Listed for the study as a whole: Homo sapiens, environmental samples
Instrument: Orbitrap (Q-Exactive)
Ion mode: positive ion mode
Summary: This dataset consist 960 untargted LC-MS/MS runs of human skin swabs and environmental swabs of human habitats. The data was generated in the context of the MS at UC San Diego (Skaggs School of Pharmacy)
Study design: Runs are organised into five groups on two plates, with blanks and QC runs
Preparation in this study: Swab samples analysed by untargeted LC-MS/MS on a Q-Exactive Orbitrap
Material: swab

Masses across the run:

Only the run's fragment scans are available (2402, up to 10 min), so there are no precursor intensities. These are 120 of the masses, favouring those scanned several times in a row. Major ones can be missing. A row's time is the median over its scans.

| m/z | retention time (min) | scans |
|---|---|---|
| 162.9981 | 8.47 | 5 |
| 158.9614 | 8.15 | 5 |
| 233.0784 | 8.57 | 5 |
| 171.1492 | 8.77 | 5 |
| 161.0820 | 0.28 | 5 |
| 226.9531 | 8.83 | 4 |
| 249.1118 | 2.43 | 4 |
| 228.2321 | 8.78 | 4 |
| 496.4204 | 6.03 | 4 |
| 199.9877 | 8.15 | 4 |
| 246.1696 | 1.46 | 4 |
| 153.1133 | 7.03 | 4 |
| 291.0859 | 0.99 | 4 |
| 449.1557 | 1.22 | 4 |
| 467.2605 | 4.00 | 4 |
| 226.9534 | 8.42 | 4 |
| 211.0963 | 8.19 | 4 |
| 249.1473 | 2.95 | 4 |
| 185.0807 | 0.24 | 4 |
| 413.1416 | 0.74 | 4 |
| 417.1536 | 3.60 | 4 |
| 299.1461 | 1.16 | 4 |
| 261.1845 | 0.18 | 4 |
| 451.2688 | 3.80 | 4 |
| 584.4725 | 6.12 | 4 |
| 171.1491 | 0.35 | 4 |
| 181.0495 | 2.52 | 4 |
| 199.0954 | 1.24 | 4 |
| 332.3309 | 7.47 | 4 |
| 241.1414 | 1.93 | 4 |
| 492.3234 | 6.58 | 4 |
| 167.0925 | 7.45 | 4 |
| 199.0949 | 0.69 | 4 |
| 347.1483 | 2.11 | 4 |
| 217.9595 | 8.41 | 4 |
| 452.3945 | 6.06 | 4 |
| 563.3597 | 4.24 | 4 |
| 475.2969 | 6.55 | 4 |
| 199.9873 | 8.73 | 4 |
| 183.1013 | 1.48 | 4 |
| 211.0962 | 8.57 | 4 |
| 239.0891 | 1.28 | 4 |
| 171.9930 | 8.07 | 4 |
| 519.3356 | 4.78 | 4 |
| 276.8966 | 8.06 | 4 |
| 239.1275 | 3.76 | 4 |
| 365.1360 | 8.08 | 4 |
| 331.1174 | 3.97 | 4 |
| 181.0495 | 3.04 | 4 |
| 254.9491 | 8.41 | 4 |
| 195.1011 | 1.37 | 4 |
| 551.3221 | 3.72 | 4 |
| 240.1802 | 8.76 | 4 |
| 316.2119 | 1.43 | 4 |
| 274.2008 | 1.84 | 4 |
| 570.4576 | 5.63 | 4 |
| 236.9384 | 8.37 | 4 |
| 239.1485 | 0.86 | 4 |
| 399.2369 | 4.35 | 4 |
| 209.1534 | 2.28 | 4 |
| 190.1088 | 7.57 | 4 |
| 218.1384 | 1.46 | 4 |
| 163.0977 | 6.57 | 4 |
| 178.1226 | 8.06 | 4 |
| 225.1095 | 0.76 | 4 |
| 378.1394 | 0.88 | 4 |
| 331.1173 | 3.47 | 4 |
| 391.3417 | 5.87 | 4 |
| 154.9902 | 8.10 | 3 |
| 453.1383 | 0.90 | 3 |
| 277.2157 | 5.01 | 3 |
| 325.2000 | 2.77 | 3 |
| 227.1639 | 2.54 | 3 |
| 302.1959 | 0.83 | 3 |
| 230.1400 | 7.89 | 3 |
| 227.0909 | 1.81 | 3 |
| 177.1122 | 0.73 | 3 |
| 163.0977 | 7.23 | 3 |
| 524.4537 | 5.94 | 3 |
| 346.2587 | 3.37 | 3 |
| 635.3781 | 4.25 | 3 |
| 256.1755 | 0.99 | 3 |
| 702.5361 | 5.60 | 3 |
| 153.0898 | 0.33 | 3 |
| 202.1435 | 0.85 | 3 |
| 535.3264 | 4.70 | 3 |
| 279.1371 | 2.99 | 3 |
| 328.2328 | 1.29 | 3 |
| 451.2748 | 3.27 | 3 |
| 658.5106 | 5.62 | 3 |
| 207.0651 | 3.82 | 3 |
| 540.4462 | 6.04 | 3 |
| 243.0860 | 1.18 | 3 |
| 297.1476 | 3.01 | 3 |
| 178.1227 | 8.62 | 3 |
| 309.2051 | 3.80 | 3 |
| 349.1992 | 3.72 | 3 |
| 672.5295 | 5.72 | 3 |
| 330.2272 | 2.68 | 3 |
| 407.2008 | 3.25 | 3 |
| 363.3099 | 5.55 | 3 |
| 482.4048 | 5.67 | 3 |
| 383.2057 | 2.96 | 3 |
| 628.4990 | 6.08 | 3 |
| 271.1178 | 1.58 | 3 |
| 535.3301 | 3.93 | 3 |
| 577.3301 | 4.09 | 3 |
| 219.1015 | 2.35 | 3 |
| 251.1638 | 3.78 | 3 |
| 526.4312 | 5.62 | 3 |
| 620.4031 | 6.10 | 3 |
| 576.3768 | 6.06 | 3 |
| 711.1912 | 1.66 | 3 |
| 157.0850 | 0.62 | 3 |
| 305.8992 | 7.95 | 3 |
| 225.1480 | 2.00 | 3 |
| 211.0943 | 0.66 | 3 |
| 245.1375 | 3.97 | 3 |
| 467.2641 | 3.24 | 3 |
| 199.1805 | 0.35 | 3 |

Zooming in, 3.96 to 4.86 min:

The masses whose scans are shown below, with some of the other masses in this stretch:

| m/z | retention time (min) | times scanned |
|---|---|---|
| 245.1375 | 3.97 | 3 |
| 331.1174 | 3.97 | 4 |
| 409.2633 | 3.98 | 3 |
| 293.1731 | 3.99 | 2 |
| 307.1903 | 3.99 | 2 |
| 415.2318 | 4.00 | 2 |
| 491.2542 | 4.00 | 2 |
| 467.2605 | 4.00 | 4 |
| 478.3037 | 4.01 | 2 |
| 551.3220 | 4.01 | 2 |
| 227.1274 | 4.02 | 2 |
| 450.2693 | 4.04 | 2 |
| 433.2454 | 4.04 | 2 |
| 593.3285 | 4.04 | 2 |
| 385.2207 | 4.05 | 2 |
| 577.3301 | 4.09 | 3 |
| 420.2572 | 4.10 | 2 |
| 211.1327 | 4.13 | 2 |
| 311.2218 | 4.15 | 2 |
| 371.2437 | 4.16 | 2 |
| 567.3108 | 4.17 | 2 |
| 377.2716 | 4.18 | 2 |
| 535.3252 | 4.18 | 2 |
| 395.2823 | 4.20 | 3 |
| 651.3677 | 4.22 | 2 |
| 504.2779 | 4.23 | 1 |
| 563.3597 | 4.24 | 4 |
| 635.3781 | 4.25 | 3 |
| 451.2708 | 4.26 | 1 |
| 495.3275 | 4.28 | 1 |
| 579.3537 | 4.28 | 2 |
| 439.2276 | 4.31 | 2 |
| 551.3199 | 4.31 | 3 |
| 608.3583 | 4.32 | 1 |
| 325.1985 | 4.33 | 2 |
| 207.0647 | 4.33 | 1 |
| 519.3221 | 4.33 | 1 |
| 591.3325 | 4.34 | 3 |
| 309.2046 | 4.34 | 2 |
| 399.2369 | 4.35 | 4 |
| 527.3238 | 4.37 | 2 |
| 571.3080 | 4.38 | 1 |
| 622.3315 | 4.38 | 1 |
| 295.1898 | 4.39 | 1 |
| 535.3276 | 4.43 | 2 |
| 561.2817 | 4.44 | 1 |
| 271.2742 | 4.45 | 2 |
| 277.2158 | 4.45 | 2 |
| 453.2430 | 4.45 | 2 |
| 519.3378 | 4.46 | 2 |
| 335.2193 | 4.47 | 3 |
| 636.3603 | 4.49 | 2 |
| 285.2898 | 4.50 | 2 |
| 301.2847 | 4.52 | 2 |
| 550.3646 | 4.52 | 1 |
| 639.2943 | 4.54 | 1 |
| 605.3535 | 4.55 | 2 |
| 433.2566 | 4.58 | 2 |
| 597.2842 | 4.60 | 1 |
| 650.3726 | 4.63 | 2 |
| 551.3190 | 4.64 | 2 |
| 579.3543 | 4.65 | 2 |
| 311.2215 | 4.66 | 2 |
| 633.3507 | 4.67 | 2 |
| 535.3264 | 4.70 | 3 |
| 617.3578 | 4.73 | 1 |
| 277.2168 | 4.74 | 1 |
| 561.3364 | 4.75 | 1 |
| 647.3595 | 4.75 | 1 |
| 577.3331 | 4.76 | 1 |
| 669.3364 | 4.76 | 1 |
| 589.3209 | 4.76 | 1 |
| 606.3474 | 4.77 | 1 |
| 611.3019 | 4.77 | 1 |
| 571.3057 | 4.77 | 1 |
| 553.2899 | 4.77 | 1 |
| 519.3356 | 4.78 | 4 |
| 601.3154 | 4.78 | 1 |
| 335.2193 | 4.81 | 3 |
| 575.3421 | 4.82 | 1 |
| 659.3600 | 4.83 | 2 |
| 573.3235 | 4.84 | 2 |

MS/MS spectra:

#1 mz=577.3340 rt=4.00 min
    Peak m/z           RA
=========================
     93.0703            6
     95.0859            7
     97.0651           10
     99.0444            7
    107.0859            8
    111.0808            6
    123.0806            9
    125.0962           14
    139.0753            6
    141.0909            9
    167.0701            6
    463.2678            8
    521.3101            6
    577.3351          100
Best ion formula, uncertain: C30H50NaO9+. This ion alone may not settle the call. (p = 0.68).
Peaks: 93.0703 = C7H9+ | 95.0859 = C7H11+ | 97.0651 = C6H9O+ | 99.0444 = C5H7O2+ | 107.0859 = C8H11+ | 111.0808 = C7H11O+ | 139.0753 = C8H11O2+ | 141.0909 = C8H13O2+ | 167.0701 = C9H11O3+ | 577.3351 = C30H50NaO9+ (precursor)

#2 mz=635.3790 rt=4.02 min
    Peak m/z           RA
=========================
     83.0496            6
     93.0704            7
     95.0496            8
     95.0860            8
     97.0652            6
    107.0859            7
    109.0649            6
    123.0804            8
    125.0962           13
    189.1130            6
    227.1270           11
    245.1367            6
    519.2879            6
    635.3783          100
Best ion formula, uncertain: C35H55O10+. This scan alone may not settle the call. (p = 0.80).
Peaks: 83.0496 = C5H7O+ | 93.0704 = C7H9+ | 95.0496 = C6H7O+ | 95.0860 = C7H11+ | 97.0652 = C6H9O+ | 107.0859 = C8H11+ | 109.0649 = C7H9O+ | 189.1130 = C9H17O4+ | 227.1270 = C12H19O4+ | 635.3783 = C35H55O10+ (precursor)

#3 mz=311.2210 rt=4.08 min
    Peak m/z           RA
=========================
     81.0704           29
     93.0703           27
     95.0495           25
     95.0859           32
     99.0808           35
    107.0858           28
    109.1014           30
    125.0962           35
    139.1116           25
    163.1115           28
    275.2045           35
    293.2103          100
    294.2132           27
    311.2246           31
Ion formula C18H31O4+; adduct and structure open. (p = 1.00).
Peaks: 81.0704 = C6H9+ | 93.0703 = C7H9+ | 95.0495 = C6H7O+ | 95.0859 = C7H11+ | 99.0808 = C6H11O+ | 107.0858 = C8H11+ | 109.1014 = C8H13+ | 139.1116 = C9H15O+ | 163.1115 = C11H15O+ | 293.2103 = C18H29O3+ (loss of H2O) | 311.2246 = C18H31O4+ (precursor)

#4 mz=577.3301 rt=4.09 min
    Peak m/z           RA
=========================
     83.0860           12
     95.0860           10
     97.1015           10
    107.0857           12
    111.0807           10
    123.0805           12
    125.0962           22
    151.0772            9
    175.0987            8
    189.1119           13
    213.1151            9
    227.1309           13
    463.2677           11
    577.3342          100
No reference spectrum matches. No confident formula. Low-mass fragments fit 111.0807 C7H11O+, 107.0857 C8H11+, 97.1015 C7H13+, 95.0860 C7H11+, 83.0860 C6H11+.

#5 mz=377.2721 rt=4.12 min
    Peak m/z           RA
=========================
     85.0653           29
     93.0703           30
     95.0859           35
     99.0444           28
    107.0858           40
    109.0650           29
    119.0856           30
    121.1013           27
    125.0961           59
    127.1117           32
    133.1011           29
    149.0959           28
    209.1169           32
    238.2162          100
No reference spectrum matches. No confident formula. Low-mass fragments fit 149.0959 C10H13O+, 133.1011 C10H13+, 127.1117 C8H15O+, 121.1013 C9H13+, 119.0856 C9H11+, 109.0650 C7H9O+, 107.0858 C8H11+, 99.0444 C5H7O2+, 95.0859 C7H11+, 93.0703 C7H9+, 85.0653 C5H9O+.

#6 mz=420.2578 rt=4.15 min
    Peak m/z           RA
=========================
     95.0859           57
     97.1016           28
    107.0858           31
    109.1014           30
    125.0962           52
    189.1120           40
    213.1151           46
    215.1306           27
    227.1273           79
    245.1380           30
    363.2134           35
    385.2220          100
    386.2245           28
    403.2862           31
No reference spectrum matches. Formula candidates: C20H38NO8+ 0.25. Neutral losses: H2O + NH3 to 385.2220. Low-mass fragments fit 109.1014 C8H13+, 107.0858 C8H11+, 97.1016 C7H13+, 95.0859 C7H11+.

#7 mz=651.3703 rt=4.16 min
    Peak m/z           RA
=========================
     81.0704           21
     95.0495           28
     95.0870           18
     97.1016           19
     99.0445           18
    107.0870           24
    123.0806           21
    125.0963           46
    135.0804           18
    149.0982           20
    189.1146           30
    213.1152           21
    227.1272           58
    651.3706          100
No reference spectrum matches. No confident formula. Low-mass fragments fit 99.0445 C5H7O2+, 97.1016 C7H13+, 95.0495 C6H7O+, 81.0704 C6H9+.

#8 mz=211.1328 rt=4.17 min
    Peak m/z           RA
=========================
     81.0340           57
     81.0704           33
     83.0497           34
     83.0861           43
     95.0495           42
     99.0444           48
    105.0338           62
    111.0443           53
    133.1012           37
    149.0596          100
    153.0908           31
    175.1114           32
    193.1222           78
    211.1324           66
Ion formula C12H19O3+; adduct and structure open. (p = 1.00).
Peaks: 81.0340 = C5H5O+ | 81.0704 = C6H9+ | 83.0497 = C5H7O+ | 83.0861 = C6H11+ | 95.0495 = C6H7O+ | 99.0444 = C5H7O2+ | 105.0338 = C7H5O+ | 111.0443 = C6H7O2+ | 133.1012 = C10H13+ (loss of C2H6O3) | 149.0596 = C9H9O2+ | 153.0908 = C9H13O2+ (loss of C3H6O) | 175.1114 = C12H15O+ (loss of 2 H2O) | 193.1222 = C12H17O2+ (loss of H2O) | 211.1324 = C12H19O3+ (precursor)

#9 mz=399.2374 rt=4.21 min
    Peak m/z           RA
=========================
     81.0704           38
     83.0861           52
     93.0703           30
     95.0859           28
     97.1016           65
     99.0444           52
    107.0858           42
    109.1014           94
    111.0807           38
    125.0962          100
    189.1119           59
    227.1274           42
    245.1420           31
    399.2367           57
Ion formula C21H35O7+; adduct and structure open. (p = 0.94).
Peaks: 81.0704 = C6H9+ | 83.0861 = C6H11+ | 93.0703 = C7H9+ | 95.0859 = C7H11+ | 97.1016 = C7H13+ | 99.0444 = C5H7O2+ | 107.0858 = C8H11+ | 109.1014 = C8H13+ | 111.0807 = C7H11O+ | 189.1119 = C9H17O4+ | 227.1274 = C12H19O4+ | 399.2367 = C21H35O7+ (precursor)

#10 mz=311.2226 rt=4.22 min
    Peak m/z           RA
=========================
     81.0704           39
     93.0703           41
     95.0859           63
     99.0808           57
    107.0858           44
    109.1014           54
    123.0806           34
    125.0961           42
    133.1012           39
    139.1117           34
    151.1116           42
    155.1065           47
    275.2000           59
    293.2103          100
Ion formula C18H31O4+; adduct and structure open. (p = 1.00).
Peaks: 81.0704 = C6H9+ | 93.0703 = C7H9+ | 95.0859 = C7H11+ | 99.0808 = C6H11O+ | 107.0858 = C8H11+ | 109.1014 = C8H13+ | 133.1012 = C10H13+ | 139.1117 = C9H15O+ | 151.1116 = C10H15O+ | 155.1065 = C9H15O2+ | 275.2000 = C18H27O2+ (loss of 2 H2O) | 293.2103 = C18H29O3+ (loss of H2O)

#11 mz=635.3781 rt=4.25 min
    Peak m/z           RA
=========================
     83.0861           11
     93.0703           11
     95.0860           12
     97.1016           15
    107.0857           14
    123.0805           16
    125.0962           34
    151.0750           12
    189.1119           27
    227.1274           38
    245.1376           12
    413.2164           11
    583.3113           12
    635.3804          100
Level 4: C35H54O10 | [M+H]+.
Peaks: 83.0861 = C6H11+ | 93.0703 = C7H9+ | 95.0860 = C7H11+ | 97.1016 = C7H13+ | 107.0857 = C8H11+ | 151.0750 = C9H11O2+ | 189.1119 = C9H17O4+ | 227.1274 = C12H19O4+ | 245.1376 = C12H21O5+ | 413.2164 = C21H33O8+ | 635.3804 = C35H55O10+ (precursor)

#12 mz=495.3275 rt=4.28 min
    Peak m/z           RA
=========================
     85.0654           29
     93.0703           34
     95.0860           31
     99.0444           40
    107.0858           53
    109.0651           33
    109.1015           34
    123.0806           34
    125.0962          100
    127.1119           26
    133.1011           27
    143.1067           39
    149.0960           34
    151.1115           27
Best ion formula, uncertain: C23H47N2O9+. This ion alone may not settle the call. (p = 0.50).
Peaks: 85.0654 = C5H9O+ | 93.0703 = C7H9+ | 95.0860 = C7H11+ | 99.0444 = C5H7O2+ | 107.0858 = C8H11+ | 109.0651 = C7H9O+ | 109.1015 = C8H13+ | 127.1119 = C8H15O+ | 133.1011 = C10H13+ | 143.1067 = C8H15O2+ | 149.0960 = C10H13O+ | 151.1115 = C10H15O+

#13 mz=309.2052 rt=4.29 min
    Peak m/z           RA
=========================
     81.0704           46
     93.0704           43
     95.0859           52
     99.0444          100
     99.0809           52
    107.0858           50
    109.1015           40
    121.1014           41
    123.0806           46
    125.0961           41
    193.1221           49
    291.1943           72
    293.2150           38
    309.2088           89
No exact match. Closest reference: FA 18:3;O2 ([M+H-H2O]+ 293.2111), shifted by +15.9949 (+O). That gives C18H29O4+. Treat the relationship as a lead only.
Peaks: 81.0704 = C6H9+ | 93.0704 = C7H9+ | 95.0859 = C7H11+ | 99.0444 = C5H7O2+ | 99.0809 = C6H11O+ | 107.0858 = C8H11+ | 109.1015 = C8H13+ | 121.1014 = C9H13+ | 193.1221 = C12H17O2+ | 291.1943 = C18H27O3+ (loss of H2O) | 309.2088 = C18H29O4+ (precursor)

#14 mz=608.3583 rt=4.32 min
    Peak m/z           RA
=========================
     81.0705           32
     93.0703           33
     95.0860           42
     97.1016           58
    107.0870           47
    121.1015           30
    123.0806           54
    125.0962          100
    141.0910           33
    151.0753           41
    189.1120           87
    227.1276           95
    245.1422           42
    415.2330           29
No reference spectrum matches. No confident formula. Low-mass fragments fit 141.0910 C8H13O2+, 121.1015 C9H13+, 97.1016 C7H13+, 95.0860 C7H11+, 93.0703 C7H9+, 81.0705 C6H9+.

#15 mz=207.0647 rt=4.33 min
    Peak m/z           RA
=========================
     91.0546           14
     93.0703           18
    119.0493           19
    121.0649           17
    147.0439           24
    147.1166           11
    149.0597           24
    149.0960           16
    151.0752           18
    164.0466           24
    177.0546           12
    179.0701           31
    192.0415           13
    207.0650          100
Ion formula C11H11O4+; adduct and structure open. (p = 1.00).
Peaks: 91.0546 = C7H7+ | 93.0703 = C7H9+ | 119.0493 = C8H7O+ (loss of C3H4O3) | 121.0649 = C8H9O+ (loss of C3H2O3) | 147.0439 = C9H7O2+ (loss of C2H4O2) | 149.0597 = C9H9O2+ (loss of C2H2O2) | 151.0752 = C9H11O2+ (loss of C2O2) | 164.0466 = C9H8O3+• | 177.0546 = C10H9O3+ (loss of CH2O) | 179.0701 = C10H11O3+ (loss of CO) | 192.0415 = C10H8O4+• | 207.0650 = C11H11O4+ (precursor)

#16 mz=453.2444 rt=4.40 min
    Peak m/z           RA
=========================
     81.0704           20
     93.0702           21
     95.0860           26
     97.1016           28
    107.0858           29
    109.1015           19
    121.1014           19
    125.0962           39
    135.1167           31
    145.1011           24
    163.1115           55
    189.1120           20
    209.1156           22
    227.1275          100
Ion formula C22H38NaO8+; adduct and structure open. This ion alone may not settle the call. (p = 0.90).
Peaks: 81.0704 = C6H9+ | 93.0702 = C7H9+ | 95.0860 = C7H11+ | 97.1016 = C7H13+ | 107.0858 = C8H11+ | 109.1015 = C8H13+ | 121.1014 = C9H13+ | 135.1167 = C10H15+ | 145.1011 = C11H13+ | 163.1115 = C11H15O+ | 189.1120 = C9H17O4+ | 209.1156 = C10H18NaO3+ | 227.1275 = C12H19O4+

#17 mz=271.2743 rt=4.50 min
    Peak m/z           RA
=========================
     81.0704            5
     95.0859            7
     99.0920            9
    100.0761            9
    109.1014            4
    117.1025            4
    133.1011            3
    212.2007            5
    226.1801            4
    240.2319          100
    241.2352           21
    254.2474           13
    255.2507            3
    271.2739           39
Ion C16H35N2O+, likely [M+H]+ of C16H34N2O; structure open. (p = 0.97).
Peaks: 81.0704 = C6H9+ | 95.0859 = C7H11+ | 99.0920 = C5H11N2+ | 100.0761 = C5H10NO+ | 109.1014 = C8H13+ | 212.2007 = C13H26NO+ (loss of C3H9N) | 240.2319 = C15H30NO+ (loss of CH5N) | 254.2474 = C16H32NO+ (loss of NH3) | 271.2739 = C16H35N2O+ (precursor)
Ranked candidates for C16H34N2O [M+H]+: N-[3-(methylamino)propyl]dodecanamide, CCCCCCCCCCCC(=O)NCCCNC 0.25 | other 0.75

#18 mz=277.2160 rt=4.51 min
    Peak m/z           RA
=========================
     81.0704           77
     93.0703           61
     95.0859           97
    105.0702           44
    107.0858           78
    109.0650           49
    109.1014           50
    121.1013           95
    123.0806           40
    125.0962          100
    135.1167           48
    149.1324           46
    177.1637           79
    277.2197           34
Ion formula C18H29O2+; adduct and structure open. (p = 1.00).
Peaks: 81.0704 = C6H9+ | 93.0703 = C7H9+ | 95.0859 = C7H11+ | 105.0702 = C8H9+ | 107.0858 = C8H11+ | 109.0650 = C7H9O+ | 109.1014 = C8H13+ | 121.1013 = C9H13+ | 135.1167 = C10H15+ | 149.1324 = C11H17+ | 177.1637 = C13H21+

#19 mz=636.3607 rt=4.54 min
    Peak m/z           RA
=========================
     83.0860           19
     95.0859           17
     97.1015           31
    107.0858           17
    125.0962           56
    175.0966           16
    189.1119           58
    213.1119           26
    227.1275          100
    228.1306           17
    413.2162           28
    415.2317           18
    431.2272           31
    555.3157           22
Ion C30H54NO13+, likely [M+NH4]+ of C30H50O13; structure open. (p = 0.98).
Peaks: 83.0860 = C6H11+ | 95.0859 = C7H11+ | 97.1015 = C7H13+ | 107.0858 = C8H11+ | 175.0966 = C8H15O4+ | 189.1119 = C9H17O4+ | 213.1119 = C11H17O4+ | 227.1275 = C12H19O4+ | 413.2162 = C21H33O8+ | 415.2317 = C21H35O8+ | 431.2272 = C21H35O9+ | 555.3157 = C29H47O10+

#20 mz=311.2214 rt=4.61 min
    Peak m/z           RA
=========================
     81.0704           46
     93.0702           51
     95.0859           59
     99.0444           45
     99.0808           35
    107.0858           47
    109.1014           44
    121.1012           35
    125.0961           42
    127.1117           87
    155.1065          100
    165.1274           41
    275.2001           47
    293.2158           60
Ion formula C18H31O4+; adduct and structure open. (p = 1.00).
Peaks: 81.0704 = C6H9+ | 93.0702 = C7H9+ | 95.0859 = C7H11+ | 99.0444 = C5H7O2+ | 99.0808 = C6H11O+ | 107.0858 = C8H11+ | 109.1014 = C8H13+ | 121.1012 = C9H13+ | 127.1117 = C8H15O+ | 155.1065 = C9H15O2+ | 165.1274 = C11H17O+ | 275.2001 = C18H27O2+ (loss of 2 H2O)

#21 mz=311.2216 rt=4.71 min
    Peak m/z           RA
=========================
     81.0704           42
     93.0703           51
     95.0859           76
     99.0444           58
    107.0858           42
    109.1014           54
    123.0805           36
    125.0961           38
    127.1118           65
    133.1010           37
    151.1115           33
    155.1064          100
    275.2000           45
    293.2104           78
Ion formula C18H31O4+; adduct and structure open. (p = 1.00).
Peaks: 81.0704 = C6H9+ | 93.0703 = C7H9+ | 95.0859 = C7H11+ | 99.0444 = C5H7O2+ | 107.0858 = C8H11+ | 109.1014 = C8H13+ | 127.1118 = C8H15O+ | 133.1010 = C10H13+ | 151.1115 = C10H15O+ | 155.1064 = C9H15O2+ | 275.2000 = C18H27O2+ (loss of 2 H2O) | 293.2104 = C18H29O3+ (loss of H2O)

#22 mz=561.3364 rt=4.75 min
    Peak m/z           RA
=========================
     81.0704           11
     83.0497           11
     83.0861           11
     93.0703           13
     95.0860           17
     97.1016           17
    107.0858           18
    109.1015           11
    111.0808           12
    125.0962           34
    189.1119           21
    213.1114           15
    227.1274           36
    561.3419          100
Ion C30H50NaO8+, likely [M+Na]+ of C30H50O8; structure open. This scan alone may not settle the call. (p = 0.71).
Peaks: 81.0704 = C6H9+ | 83.0497 = C5H7O+ | 83.0861 = C6H11+ | 93.0703 = C7H9+ | 95.0860 = C7H11+ | 97.1016 = C7H13+ | 107.0858 = C8H11+ | 109.1015 = C8H13+ | 111.0808 = C7H11O+ | 189.1119 = C9H17O4+ | 213.1114 = C11H17O4+ | 227.1274 = C12H19O4+ | 561.3419 = C30H50NaO8+ (precursor)

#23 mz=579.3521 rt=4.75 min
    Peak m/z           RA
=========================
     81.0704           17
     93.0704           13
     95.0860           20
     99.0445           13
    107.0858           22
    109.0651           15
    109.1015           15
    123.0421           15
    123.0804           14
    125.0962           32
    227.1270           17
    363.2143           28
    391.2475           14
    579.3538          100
Best ion formula, uncertain: C32H51O9+. This scan alone may not settle the call. (p = 0.82).
Peaks: 81.0704 = C6H9+ | 93.0704 = C7H9+ | 95.0860 = C7H11+ | 99.0445 = C5H7O2+ | 107.0858 = C8H11+ | 109.0651 = C7H9O+ | 109.1015 = C8H13+ | 227.1270 = C12H19O4+ | 391.2475 = C23H35O5+ | 579.3538 = C32H51O9+ (precursor)

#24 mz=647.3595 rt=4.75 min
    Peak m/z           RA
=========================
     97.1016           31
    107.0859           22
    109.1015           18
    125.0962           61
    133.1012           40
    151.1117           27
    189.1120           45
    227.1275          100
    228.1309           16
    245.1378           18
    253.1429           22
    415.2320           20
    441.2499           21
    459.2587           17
Best ion formula, uncertain: C32H55O13+. This ion alone may not settle the call. (p = 0.60).
Peaks: 97.1016 = C7H13+ | 107.0859 = C8H11+ | 109.1015 = C8H13+ | 133.1012 = C10H13+ | 151.1117 = C10H15O+ | 189.1120 = C9H17O4+ | 227.1275 = C12H19O4+ | 245.1378 = C12H21O5+ | 253.1429 = C14H21O4+ | 415.2320 = C21H35O8+ | 441.2499 = C23H37O8+ | 459.2587 = C23H39O9+

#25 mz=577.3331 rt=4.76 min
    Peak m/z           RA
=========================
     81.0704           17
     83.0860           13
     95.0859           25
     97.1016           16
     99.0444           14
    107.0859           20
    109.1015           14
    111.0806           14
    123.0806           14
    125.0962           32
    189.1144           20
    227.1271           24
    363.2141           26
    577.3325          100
Best ion formula, uncertain: C30H50NaO9+. This ion alone may not settle the call. (p = 0.65).
Peaks: 81.0704 = C6H9+ | 83.0860 = C6H11+ | 95.0859 = C7H11+ | 97.1016 = C7H13+ | 99.0444 = C5H7O2+ | 107.0859 = C8H11+ | 109.1015 = C8H13+ | 111.0806 = C7H11O+ | 227.1271 = C12H19O4+ | 363.2141 = C19H32NaO5+ | 577.3325 = C30H50NaO9+ (precursor)

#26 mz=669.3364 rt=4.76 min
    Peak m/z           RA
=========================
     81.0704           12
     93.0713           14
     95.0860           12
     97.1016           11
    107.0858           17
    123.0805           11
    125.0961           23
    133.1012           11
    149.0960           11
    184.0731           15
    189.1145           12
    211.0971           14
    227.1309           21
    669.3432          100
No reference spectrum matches. No confident formula. Low-mass fragments fit 149.0960 C10H13O+, 133.1012 C10H13+, 107.0858 C8H11+, 97.1016 C7H13+, 95.0860 C7H11+, 81.0704 C6H9+.

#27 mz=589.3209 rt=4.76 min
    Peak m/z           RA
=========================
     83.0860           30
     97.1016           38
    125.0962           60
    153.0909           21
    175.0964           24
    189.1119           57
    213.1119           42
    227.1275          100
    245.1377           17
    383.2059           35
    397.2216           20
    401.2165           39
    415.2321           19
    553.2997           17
Best ion formula, uncertain: C29H49O12+.
Peaks: 83.0860 = C6H11+ | 97.1016 = C7H13+ | 153.0909 = C9H13O2+ | 175.0964 = C8H15O4+ | 189.1119 = C9H17O4+ | 213.1119 = C11H17O4+ | 227.1275 = C12H19O4+ | 245.1377 = C12H21O5+ | 383.2059 = C20H31O7+ | 397.2216 = C21H33O7+ | 401.2165 = C20H33O8+ | 415.2321 = C21H35O8+ | 553.2997 = C29H45O10+ (loss of 2 H2O)

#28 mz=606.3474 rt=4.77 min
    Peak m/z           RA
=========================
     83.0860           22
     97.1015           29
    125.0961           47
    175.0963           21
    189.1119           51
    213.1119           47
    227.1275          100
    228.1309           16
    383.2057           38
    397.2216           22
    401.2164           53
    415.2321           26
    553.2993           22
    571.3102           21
Best ion formula, uncertain: C29H52NO12+.
Peaks: 83.0860 = C6H11+ | 97.1015 = C7H13+ | 175.0963 = C8H15O4+ | 189.1119 = C9H17O4+ | 213.1119 = C11H17O4+ | 227.1275 = C12H19O4+ | 383.2057 = C20H31O7+ | 397.2216 = C21H33O7+ | 401.2164 = C20H33O8+ | 415.2321 = C21H35O8+ | 553.2993 = C29H45O10+ (loss of 2 H2O + NH3) | 571.3102 = C29H47O11+ (loss of H2O + NH3)

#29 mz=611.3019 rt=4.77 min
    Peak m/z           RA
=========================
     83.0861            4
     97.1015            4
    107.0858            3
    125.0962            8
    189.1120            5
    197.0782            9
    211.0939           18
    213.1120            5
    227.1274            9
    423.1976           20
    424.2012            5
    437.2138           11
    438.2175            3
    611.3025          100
Best ion formula, uncertain: C29H48NaO12+.
Peaks: 83.0861 = C6H11+ | 97.1015 = C7H13+ | 107.0858 = C8H11+ | 189.1120 = C9H17O4+ | 197.0782 = C8H14NaO4+ | 211.0939 = C9H16NaO4+ | 213.1120 = C11H17O4+ | 227.1274 = C12H19O4+ | 423.1976 = C20H32NaO8+ | 437.2138 = C21H34NaO8+ | 611.3025 = C29H48NaO12+ (precursor)

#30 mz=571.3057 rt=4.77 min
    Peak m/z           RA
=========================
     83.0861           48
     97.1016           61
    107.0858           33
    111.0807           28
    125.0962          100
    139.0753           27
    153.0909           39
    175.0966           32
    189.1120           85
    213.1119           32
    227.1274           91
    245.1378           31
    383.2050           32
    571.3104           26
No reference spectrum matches. Formula candidates: C24H47N2O13+ 0.10. Low-mass fragments fit 111.0807 C7H11O+, 107.0858 C8H11+, 97.1016 C7H13+, 83.0861 C6H11+.

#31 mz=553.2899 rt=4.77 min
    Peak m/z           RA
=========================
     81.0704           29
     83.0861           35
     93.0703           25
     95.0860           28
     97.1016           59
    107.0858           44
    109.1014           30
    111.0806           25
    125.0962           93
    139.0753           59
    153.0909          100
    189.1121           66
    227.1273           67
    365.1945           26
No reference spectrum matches. Formula candidates: C31H41N2O7+ 0.38; C27H47NaO8P+ 0.08. Low-mass fragments fit 111.0806 C7H11O+, 109.1014 C8H13+, 107.0858 C8H11+, 97.1016 C7H13+, 95.0860 C7H11+, 93.0703 C7H9+, 83.0861 C6H11+, 81.0704 C6H9+.

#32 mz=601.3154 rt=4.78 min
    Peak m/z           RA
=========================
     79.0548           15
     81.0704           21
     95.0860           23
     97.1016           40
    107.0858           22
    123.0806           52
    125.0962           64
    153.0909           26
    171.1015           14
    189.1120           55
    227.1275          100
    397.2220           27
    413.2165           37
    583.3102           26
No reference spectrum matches. No confident formula. Low-mass fragments fit 171.1015 C9H15O3+, 107.0858 C8H11+, 97.1016 C7H13+, 95.0860 C7H11+, 81.0704 C6H9+, 79.0548 C6H7+.

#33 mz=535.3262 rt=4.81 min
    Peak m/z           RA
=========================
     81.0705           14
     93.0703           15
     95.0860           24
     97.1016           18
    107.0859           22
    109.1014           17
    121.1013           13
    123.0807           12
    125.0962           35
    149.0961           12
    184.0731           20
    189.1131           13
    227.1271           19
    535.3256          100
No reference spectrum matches. Formula candidates: C31H43N4O4+ 0.08. Low-mass fragments fit 149.0961 C10H13O+, 121.1013 C9H13+, 109.1014 C8H13+, 107.0859 C8H11+, 97.1016 C7H13+, 95.0860 C7H11+, 93.0703 C7H9+, 81.0705 C6H9+.

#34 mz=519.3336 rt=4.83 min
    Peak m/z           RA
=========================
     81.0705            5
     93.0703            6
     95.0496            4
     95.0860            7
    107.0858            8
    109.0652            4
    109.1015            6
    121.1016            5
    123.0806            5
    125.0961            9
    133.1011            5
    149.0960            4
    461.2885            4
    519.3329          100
Best ion formula, uncertain: C30H47O7+. This scan alone may not settle the call. (p = 0.76).
Peaks: 81.0705 = C6H9+ | 93.0703 = C7H9+ | 95.0496 = C6H7O+ | 95.0860 = C7H11+ | 107.0858 = C8H11+ | 109.0652 = C7H9O+ | 109.1015 = C8H13+ | 121.1016 = C9H13+ | 133.1011 = C10H13+ | 149.0960 = C10H13O+ | 461.2885 = C27H41O6+ (loss of C3H6O) | 519.3329 = C30H47O7+ (precursor)
Ranked candidates for C30H46O7 [M+H]+: Cucurbitacin F, CC(C)(O)C=CC(=O)C(C)(O)C1C(O)CC2(C)C3CC=C4C(CC(O)C(O)C4(C)C)C3(C)C(=O)CC12C 0.19 | Saponaceolide A, C=C1CCC(CCC2CCC3(OC2)OC2(O)CCC3(C)OC2(C)C)C(C)(C)C1CC=C1C(=O)OCC1O 0.04 | other 0.77

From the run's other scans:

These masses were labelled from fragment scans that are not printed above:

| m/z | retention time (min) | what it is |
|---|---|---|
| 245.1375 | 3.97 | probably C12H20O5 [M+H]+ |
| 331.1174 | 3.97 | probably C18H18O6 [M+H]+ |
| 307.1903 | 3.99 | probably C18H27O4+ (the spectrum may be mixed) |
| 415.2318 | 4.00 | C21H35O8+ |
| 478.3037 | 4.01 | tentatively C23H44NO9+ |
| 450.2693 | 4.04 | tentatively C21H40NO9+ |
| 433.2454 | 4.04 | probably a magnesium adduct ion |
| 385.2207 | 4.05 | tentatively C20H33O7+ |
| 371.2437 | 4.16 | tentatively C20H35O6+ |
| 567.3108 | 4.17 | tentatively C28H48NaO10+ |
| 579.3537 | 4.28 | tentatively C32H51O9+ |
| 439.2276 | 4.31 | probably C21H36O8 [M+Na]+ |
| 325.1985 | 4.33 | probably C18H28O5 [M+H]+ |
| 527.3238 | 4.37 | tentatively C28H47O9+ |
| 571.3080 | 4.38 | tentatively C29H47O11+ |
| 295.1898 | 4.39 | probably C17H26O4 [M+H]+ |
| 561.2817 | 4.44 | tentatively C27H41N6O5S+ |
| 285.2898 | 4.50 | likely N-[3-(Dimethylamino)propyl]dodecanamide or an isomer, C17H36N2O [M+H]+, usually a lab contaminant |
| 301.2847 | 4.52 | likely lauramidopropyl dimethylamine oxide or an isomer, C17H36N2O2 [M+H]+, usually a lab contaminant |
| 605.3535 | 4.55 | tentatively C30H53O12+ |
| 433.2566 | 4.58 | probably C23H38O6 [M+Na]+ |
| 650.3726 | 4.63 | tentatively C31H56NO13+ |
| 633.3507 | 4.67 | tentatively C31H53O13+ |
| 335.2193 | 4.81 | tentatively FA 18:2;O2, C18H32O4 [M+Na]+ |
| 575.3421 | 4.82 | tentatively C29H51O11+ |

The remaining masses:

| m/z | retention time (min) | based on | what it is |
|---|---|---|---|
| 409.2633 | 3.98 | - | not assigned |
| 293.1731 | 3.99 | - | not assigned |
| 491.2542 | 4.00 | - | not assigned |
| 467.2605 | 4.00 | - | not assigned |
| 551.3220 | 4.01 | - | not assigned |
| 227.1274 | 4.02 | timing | probably [M+H-H2O]+ of the molecule that gives 245.1375 (C12H20O5) |
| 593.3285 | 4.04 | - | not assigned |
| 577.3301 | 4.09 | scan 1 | tentatively C30H50NaO9+ |
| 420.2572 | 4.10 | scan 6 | not assigned |
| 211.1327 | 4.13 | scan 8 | C12H19O3+ |
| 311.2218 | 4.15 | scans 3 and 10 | C18H31O4+ |
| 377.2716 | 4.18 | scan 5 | not assigned |
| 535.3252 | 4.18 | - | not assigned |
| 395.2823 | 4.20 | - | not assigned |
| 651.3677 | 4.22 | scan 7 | not assigned |
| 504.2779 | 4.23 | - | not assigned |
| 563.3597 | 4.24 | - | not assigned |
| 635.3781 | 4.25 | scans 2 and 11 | probably C35H54O10 [M+H]+ |
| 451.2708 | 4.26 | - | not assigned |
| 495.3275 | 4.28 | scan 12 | tentatively C23H47N2O9+ |
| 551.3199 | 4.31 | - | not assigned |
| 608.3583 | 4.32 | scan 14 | not assigned |
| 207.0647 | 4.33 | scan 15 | C11H11O4+ |
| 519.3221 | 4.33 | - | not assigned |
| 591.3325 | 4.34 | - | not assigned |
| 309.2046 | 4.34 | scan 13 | C18H29O4+ |
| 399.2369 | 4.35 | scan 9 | C21H35O7+ |
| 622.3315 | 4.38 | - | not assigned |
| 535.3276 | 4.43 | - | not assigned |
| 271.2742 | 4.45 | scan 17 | probably C16H34N2O [M+H]+ |
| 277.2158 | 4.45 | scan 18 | C18H29O2+ |
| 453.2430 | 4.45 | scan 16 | probably C22H38NaO8+ |
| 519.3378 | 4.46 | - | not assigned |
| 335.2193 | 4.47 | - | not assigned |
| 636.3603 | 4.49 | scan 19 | probably C30H50O13 [M+NH4]+ |
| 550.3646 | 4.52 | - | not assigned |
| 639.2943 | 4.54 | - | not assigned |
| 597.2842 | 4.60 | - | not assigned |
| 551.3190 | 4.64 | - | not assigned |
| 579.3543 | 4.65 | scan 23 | tentatively C32H51O9+ |
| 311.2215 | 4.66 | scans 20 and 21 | C18H31O4+ |
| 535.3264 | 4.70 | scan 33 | not assigned |
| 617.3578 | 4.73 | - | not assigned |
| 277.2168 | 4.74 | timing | probably [M+H-2H2O]+ of the molecule that gives 335.2193 (tentatively FA 18:2;O2) |
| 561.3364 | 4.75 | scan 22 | probably C30H50O8 [M+Na]+ |
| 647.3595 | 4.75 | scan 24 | tentatively C32H55O13+ |
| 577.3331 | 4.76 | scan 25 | tentatively C30H50NaO9+ |
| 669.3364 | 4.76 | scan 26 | not assigned |
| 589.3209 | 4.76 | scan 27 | tentatively C29H49O12+ |
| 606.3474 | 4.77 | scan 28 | tentatively C29H52NO12+ |
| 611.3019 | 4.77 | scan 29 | tentatively C29H48NaO12+ |
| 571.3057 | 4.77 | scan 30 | not assigned |
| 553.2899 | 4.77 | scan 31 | not assigned |
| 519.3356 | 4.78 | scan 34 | tentatively C30H47O7+ |
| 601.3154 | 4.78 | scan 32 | not assigned |
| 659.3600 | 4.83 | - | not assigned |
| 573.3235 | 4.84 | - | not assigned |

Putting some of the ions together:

- At 3.97 min, 2 masses probably come from one molecule, C12H20O5: 245.1375 [M+H]+ and 227.1274 [M+H-H2O]+.
- At 4.81 min, 2 masses probably come from one molecule, tentatively FA 18:2;O2 (C18H32O4): 335.2193 [M+Na]+ and 277.2168 [M+H-2H2O]+.